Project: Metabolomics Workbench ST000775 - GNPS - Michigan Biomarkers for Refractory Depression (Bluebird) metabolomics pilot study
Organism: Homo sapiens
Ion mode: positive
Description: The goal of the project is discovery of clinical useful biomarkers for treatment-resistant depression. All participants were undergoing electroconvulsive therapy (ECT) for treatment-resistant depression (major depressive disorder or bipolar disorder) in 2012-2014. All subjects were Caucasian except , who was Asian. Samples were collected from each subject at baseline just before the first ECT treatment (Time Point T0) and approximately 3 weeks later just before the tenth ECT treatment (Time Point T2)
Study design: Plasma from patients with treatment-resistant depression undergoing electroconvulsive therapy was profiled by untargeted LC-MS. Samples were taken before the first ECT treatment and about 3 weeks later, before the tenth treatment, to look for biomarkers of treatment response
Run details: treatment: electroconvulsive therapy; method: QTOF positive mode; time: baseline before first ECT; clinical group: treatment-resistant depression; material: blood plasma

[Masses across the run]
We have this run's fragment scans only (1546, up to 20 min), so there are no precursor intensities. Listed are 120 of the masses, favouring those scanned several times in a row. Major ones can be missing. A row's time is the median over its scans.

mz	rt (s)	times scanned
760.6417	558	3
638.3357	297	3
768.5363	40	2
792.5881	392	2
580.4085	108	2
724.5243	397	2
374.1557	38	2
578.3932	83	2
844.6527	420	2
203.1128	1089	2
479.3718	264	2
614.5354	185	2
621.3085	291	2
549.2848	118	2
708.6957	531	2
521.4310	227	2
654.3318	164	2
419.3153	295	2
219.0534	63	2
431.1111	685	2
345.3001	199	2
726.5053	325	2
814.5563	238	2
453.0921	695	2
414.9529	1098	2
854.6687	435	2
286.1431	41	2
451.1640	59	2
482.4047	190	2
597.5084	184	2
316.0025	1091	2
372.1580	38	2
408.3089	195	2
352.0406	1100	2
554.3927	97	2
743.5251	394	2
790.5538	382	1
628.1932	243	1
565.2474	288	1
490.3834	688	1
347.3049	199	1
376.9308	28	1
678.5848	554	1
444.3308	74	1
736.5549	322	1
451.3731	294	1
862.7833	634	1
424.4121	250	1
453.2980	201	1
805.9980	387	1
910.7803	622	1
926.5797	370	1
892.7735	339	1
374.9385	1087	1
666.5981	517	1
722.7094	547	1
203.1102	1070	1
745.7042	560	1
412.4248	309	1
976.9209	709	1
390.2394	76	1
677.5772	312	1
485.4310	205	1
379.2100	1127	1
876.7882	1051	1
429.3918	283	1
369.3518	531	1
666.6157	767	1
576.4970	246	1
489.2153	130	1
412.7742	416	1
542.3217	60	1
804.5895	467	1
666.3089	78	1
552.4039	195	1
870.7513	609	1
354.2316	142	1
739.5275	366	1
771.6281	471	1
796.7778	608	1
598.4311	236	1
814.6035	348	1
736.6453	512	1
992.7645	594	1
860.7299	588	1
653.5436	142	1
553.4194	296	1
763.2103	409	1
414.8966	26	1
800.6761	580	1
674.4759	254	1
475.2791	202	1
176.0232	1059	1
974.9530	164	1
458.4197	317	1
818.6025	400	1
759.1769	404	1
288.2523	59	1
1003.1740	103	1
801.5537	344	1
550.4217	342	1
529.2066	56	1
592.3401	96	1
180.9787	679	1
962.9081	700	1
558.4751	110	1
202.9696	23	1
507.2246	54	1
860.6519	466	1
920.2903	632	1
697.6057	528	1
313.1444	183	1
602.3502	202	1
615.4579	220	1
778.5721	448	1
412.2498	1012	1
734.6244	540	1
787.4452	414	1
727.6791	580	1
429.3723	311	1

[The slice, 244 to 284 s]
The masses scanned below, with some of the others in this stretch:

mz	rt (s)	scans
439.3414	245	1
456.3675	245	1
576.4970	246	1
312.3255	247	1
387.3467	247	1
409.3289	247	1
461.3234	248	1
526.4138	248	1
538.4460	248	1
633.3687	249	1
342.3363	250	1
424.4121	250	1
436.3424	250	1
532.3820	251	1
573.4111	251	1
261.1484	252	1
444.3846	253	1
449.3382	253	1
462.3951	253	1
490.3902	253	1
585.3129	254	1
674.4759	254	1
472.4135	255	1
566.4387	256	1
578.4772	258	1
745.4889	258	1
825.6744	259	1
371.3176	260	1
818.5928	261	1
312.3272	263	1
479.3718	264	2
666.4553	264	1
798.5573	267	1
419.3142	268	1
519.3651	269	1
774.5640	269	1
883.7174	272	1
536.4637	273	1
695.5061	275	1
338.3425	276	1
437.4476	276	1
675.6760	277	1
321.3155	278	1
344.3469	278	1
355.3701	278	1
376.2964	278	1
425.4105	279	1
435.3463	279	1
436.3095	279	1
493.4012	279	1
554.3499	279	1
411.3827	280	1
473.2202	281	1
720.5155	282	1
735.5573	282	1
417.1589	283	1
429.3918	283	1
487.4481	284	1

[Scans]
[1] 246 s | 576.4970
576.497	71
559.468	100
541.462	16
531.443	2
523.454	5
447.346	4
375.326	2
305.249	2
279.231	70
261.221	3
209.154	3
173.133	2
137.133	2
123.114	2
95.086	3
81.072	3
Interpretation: Ion C36H66NO4+, likely [M+NH4]+ of C36H62O4; structure open.

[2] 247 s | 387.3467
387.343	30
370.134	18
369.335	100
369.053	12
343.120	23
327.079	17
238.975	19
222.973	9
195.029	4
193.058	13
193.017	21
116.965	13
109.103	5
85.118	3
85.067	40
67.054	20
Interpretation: Tentative composition C23H47O4+.

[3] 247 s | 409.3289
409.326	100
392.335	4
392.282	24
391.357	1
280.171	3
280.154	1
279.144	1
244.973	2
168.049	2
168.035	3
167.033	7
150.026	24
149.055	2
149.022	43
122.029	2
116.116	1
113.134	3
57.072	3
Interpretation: Tentative composition C23H46NaO4+. Another ion of the same compound would help confirm this.

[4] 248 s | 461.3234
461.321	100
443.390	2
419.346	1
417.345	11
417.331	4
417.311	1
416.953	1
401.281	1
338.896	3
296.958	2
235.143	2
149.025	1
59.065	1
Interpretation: Ion formula C26H46NaO5+; adduct and structure open. Another ion of the same compound would help confirm this.

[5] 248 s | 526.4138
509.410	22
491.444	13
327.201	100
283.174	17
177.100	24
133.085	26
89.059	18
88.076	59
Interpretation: By mass alone: 89.059 C4H9O2+, 88.076 C4H10NO+. Formula: undetermined. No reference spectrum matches.

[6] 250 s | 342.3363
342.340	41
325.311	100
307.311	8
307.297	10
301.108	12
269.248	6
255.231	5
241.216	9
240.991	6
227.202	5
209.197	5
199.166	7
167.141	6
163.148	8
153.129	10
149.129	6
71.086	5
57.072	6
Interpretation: Tentative composition C21H44NO2+. Estimated probability 0.86.
Peaks: 71.086: C5H11+ | 153.129: C10H17O+ | 163.148: C12H19+ | 227.202: C14H27O2+ | 241.216: C15H29O2+ | 255.231: C16H31O2+ (loss of C5H13N) | 269.248: C17H33O2+ (loss of C4H11N) | 325.311: C21H41O2+ (loss of NH3) | 342.340: C21H44NO2+ precursor

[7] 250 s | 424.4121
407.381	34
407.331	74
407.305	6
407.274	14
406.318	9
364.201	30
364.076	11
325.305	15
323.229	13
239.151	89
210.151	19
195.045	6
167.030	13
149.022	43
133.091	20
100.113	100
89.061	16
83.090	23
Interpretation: By mass alone: 100.113 C6H14N+, 89.061 C4H9O2+. Formula: undetermined. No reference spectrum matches.

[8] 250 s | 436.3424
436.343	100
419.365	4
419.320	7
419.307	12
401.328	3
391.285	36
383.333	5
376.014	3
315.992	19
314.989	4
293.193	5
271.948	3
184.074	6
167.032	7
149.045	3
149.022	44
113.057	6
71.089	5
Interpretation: Tentative composition C26H46NO4+. Estimated probability 0.84. Class: Benzene and substituted derivatives.
Possible structures for C26H42O4 [M+NH4]+ (probability): Diisononyl phthalate, CC(C)CCCCCCOC(=O)c1ccccc1C(=O)OCCCCCCC(C)C 0.28 | Dinonyl phthalate, CCCCCCCCCOC(=O)c1ccccc1C(=O)OCCCCCCCCC 0.05 | Octyl decyl phthalate, CCCCCCCCCCOC(=O)c1ccccc1C(=O)OCCCCCCCC 0.04 | none of these 0.63
Peaks: 149.022: C8H5O3+ | 391.285: C24H39O4+ (loss of C2H7N) | 436.343: C26H46NO4+ precursor

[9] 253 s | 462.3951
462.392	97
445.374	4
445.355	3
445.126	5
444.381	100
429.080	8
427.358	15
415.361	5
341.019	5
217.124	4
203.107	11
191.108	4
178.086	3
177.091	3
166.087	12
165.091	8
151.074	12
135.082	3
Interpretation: Tentative composition C29H52NO3+. Estimated probability 0.67.
Peaks: 165.091: C10H13O2+ | 166.087: C9H12NO2+ | 203.107: C13H15O2+ | 427.358: C29H47O2+ (loss of H2O + NH3) | 444.381: C29H50NO2+ (loss of H2O) | 462.392: C29H52NO3+ precursor

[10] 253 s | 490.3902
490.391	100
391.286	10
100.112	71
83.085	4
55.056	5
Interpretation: Ion C30H52NO4+, likely [M+H]+ of C30H51NO4; structure open. Estimated probability 0.87.
Peaks: 83.085: C6H11+ | 100.112: C6H14N+ | 391.286: C24H39O4+ (loss of C6H13N) | 490.391: C30H52NO4+ precursor

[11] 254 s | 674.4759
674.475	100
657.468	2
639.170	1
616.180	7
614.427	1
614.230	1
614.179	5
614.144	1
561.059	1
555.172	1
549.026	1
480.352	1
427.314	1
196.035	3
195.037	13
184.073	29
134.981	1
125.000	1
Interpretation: [M+H]+ of PC 28:2, C36H68NO8P (rule-based lipid annotation). Sum composition; the individual chains are not resolved.
Peaks: 184.073: C5H15NO4P+ | 674.475: C36H69NO8P+ precursor

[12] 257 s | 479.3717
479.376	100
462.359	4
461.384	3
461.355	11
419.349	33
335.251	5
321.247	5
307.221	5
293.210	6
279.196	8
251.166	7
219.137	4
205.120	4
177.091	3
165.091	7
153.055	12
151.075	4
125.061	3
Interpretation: Tentative composition C29H51O5+. This scan alone may not settle the call.

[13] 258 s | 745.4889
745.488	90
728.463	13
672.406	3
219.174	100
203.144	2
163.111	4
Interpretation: [M+NH4]+ of C44H61N3O6; best candidate, uncertain: CC(C)(C)c1cc(Cn2c(=O)n(Cc3cc(C(C)(C)C)c(O)c(C(C)(C)C)c3)c(=O)n(Cc3cc(C(C)(C)C)c(O)c(C(C)(C)C)c3)c2=O)ccc1O. Estimated probability 0.67.
Possible structures for C44H61N3O6 [M+NH4]+ (probability): CC(C)(C)c1cc(Cn2c(=O)n(Cc3cc(C(C)(C)C)c(O)c(C(C)(C)C)c3)c(=O)n(Cc3cc(C(C)(C)C)c(O)c(C(C)(C)C)c3)c2=O)ccc1O 0.67 | none of these 0.33
Peaks: 163.111: C11H15O+ | 219.174: C15H23O+ | 728.463: C44H62N3O6+ (loss of NH3) | 745.488: C44H65N4O6+ precursor

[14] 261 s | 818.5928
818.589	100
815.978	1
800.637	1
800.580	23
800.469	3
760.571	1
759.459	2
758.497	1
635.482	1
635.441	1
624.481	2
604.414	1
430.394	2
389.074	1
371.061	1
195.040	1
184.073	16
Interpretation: Tentative composition C44H85NO10P+. This scan alone may not settle the call. Estimated probability 0.66.
Peaks: 184.073: C5H15NO4P+ | 800.580: C44H83NO9P+ (loss of H2O) | 818.589: C44H85NO10P+ precursor

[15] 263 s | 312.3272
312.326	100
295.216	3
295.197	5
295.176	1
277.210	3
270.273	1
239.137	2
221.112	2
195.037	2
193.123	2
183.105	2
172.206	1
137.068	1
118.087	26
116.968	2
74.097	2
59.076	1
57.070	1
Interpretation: Tentative composition C20H42NO+. This spectrum alone may not be enough to confirm it.

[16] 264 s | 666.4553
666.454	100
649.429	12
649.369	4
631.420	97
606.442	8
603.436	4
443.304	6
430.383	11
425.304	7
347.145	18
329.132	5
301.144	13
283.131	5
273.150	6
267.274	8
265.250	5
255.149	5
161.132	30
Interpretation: Precursor loses NH3 to 649.429, H2O + NH3 to 631.420. Formula: undetermined. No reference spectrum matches.

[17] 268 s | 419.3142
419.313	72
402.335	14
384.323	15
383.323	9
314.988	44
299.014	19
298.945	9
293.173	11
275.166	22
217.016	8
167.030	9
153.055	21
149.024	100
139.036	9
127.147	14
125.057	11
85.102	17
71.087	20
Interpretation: Ion C26H43O4+, likely [M+H]+ of C26H42O4; structure open. Estimated probability 0.90. Class: Benzene and substituted derivatives.
Possible structures for C26H42O4 [M+H]+ (probability): Diisononyl phthalate, CC(C)CCCCCCOC(=O)c1ccccc1C(=O)OCCCCCCC(C)C 0.13 | Bis(3,5,5-trimethylhexyl) phthalate, CC(CCOC(=O)c1ccccc1C(=O)OCCC(C)CC(C)(C)C)CC(C)(C)C 0.13 | bis(4,6-dimethylheptyl) benzene-1,2-dicarboxylate, CC(C)CC(C)CCCOC(=O)c1ccccc1C(=O)OCCCC(C)CC(C)C 0.05 | bis(4,5-dimethylheptyl) benzene-1,2-dicarboxylate, CCC(C)C(C)CCCOC(=O)c1ccccc1C(=O)OCCCC(C)C(C)CC 0.04 | bis(4,5,5-trimethylhexyl) benzene-1,2-dicarboxylate, CC(CCCOC(=O)c1ccccc1C(=O)OCCCC(C)C(C)(C)C)C(C)(C)C 0.04 | none of these 0.61
Peaks: 85.102: C6H13+ | 127.147: C9H19+ | 149.024: C8H5O3+ | 153.055: C8H9O3+ | 275.166: C17H23O3+ | 293.173: C17H25O4+ | 419.313: C26H43O4+ precursor

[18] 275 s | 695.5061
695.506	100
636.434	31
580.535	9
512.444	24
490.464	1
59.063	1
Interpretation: Ion C37H73N2NaO6P+, likely [M+Na]+ of C37H73N2O6P; structure open. Estimated probability 0.97. Class: Sphingolipids.
Peaks: 636.434: C34H64NNaO6P+ (loss of C3H9N) | 695.506: C37H73N2NaO6P+ precursor

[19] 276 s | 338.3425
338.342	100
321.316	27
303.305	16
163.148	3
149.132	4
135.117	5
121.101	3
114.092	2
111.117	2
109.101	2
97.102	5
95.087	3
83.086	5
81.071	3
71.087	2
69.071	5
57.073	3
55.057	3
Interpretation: C22H43NO, seen as [M+H]+: FA 22:1 amide.
Peaks: 81.071: C6H9+ | 83.086: C6H11+ | 95.087: C7H11+ | 97.102: C7H13+ | 109.101: C8H13+ | 111.117: C8H15+ | 114.092: C6H12NO+ | 121.101: C9H13+ | 135.117: C10H15+ | 149.132: C11H17+ | 163.148: C12H19+ | 303.305: C22H39+ (loss of H2O + NH3) | 321.316: C22H41O+ (loss of NH3) | 338.342: C22H44NO+ precursor

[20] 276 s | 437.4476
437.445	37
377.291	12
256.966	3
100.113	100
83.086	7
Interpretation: Ion C28H57N2O+, likely [M+H]+ of C28H56N2O; structure open. Estimated probability 0.95.
Peaks: 83.086: C6H11+ | 100.113: C6H14N+ | 437.445: C28H57N2O+ precursor

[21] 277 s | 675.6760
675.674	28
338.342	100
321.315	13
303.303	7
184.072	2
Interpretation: Elutes with scan 19, and the two masses fit one molecule, C22H43NO, as [M+H]+ there and [2M+H]+ here. So this ion is probably C44H87N2O2+.
Peaks: 321.315: C22H41O+ | 338.342: C22H44NO+ | 675.674: C44H87N2O2+ precursor

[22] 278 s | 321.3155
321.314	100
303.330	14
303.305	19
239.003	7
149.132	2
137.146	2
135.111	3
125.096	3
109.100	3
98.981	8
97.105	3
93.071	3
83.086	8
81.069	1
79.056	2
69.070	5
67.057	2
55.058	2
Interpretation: Elutes with scan 19, and the two masses fit one molecule, C22H43NO, as [M+H]+ there and [M+H-NH3]+ here. That would make the ion C22H41O+.

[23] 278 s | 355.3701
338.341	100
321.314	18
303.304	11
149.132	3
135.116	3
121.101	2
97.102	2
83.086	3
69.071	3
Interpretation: Elutes with scan 19, and together they fit one molecule, C22H43NO, as [M+H]+ there and [M+NH4]+ here. The ion is then C22H47N2O+.
Peaks: 338.341: C22H44NO+ (loss of NH3)

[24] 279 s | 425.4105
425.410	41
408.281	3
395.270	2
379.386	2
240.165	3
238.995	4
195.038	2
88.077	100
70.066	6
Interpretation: By mass alone: 88.077 C4H10NO+, 70.066 C4H8N+. Tentative formulas, best first: C26H53N2O2+ 0.37. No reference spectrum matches.

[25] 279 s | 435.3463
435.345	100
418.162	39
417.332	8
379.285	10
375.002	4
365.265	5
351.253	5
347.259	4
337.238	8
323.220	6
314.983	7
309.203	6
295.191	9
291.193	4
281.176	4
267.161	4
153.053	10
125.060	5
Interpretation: Tentative composition C27H47O4+. This scan alone may not settle the call.

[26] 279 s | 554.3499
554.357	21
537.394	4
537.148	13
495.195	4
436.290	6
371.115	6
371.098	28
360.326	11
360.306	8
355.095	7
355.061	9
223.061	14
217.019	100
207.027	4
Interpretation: Tentative formulas, best first: C30H52NO6S+ 0.11. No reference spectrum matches.

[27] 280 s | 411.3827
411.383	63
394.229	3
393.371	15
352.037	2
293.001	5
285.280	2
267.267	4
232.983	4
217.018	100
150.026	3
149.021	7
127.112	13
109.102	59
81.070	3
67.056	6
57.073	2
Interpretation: Tentative composition C26H51O3+.

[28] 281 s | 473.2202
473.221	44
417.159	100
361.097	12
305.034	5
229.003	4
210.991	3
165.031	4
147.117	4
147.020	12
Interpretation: Precursor loses C4H8 to 417.159. Tentative formulas, best first: C23H39O6P2+ 0.27. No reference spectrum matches.

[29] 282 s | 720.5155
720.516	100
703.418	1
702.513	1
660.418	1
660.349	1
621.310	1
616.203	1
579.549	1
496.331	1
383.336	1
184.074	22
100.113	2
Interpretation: Tentative composition C38H75NO9P+. Estimated probability 0.61.
Peaks: 100.113: C6H14N+ | 184.074: C5H15NO4P+ | 702.513: C38H73NO8P+ (loss of H2O) | 720.516: C38H75NO9P+ precursor

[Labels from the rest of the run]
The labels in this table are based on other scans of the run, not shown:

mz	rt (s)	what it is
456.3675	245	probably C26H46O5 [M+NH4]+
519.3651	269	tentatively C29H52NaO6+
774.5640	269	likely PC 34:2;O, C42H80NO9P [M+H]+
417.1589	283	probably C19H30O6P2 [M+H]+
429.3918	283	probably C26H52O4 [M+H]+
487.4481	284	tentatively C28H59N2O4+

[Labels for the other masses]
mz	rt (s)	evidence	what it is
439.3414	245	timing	probably [M+H]+ of the molecule that gives 456.3675 (C26H46O5)
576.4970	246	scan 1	probably C36H62O4 [M+NH4]+
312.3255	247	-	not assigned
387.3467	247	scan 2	tentatively C23H47O4+
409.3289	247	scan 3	tentatively C23H46NaO4+
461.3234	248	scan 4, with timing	probably [M+Na]+ of the molecule that gives 456.3675 (C26H46O5)
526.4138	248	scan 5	not assigned
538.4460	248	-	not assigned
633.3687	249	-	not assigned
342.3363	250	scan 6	tentatively C21H44NO2+
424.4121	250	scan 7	not assigned
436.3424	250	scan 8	tentatively C26H46NO4+
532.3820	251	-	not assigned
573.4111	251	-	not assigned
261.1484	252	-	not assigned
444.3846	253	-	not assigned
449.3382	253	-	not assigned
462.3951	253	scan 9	tentatively C29H52NO3+
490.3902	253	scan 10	probably C30H51NO4 [M+H]+
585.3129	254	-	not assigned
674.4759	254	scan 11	PC 28:2, C36H68NO8P [M+H]+
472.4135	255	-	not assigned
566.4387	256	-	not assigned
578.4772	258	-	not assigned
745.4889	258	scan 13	tentatively CC(C)(C)c1cc(Cn2c(=O)n(Cc3cc(C(C)(C)C)c(O)c(C(C)(C)C)c3)c(=O)n(Cc3cc(C(C)(C)C)c(O)c(C(C)(C)C)c3)c2=O)ccc1O, C44H61N3O6 [M+NH4]+, usually a lab contaminant
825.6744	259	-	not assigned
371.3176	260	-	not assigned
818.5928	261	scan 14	tentatively C44H85NO10P+
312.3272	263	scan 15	tentatively C20H42NO+
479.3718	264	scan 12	tentatively C29H51O5+
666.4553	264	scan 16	not assigned
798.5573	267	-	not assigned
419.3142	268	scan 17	probably C26H42O4 [M+H]+
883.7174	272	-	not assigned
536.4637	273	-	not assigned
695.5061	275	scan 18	probably C37H73N2O6P [M+Na]+
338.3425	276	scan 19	putatively FA 22:1 amide, C22H43NO [M+H]+, usually a lab contaminant
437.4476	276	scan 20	probably C28H56N2O [M+H]+
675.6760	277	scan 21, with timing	probably [2M+H]+ of the molecule that gives 338.3425 (putatively FA 22:1 amide), usually a lab contaminant
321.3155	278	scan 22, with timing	probably [M+H-NH3]+ of the molecule that gives 338.3425 (putatively FA 22:1 amide), usually a lab contaminant
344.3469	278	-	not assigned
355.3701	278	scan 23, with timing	probably [M+NH4]+ of the molecule that gives 338.3425 (putatively FA 22:1 amide), usually a lab contaminant
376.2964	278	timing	probably [M+K]+ of the molecule that gives 338.3425 (putatively FA 22:1 amide), usually a lab contaminant
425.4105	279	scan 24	not assigned
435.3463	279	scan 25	tentatively C27H47O4+
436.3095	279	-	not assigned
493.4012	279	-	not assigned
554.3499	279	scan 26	not assigned
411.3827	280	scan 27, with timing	probably [M+H-H2O]+ of the molecule that gives 429.3918 (C26H52O4)
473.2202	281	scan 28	not assigned
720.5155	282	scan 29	tentatively C38H75NO9P+
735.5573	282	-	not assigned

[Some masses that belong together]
- At 245 s, 3 masses probably come from one molecule, C26H46O5: 456.3675 [M+NH4]+, 439.3414 [M+H]+ and 461.3234 [M+Na]+.
- At 276 s, 5 masses probably come from one molecule, putatively FA 22:1 amide (C22H43NO), usually a lab contaminant: 338.3425 [M+H]+, 355.3701 [M+NH4]+, 376.2964 [M+K]+, 675.6760 [2M+H]+ and 321.3155 [M+H-NH3]+.
- At 283 s, 2 masses probably come from one molecule, C26H52O4: 429.3918 [M+H]+ and 411.3827 [M+H-H2O]+.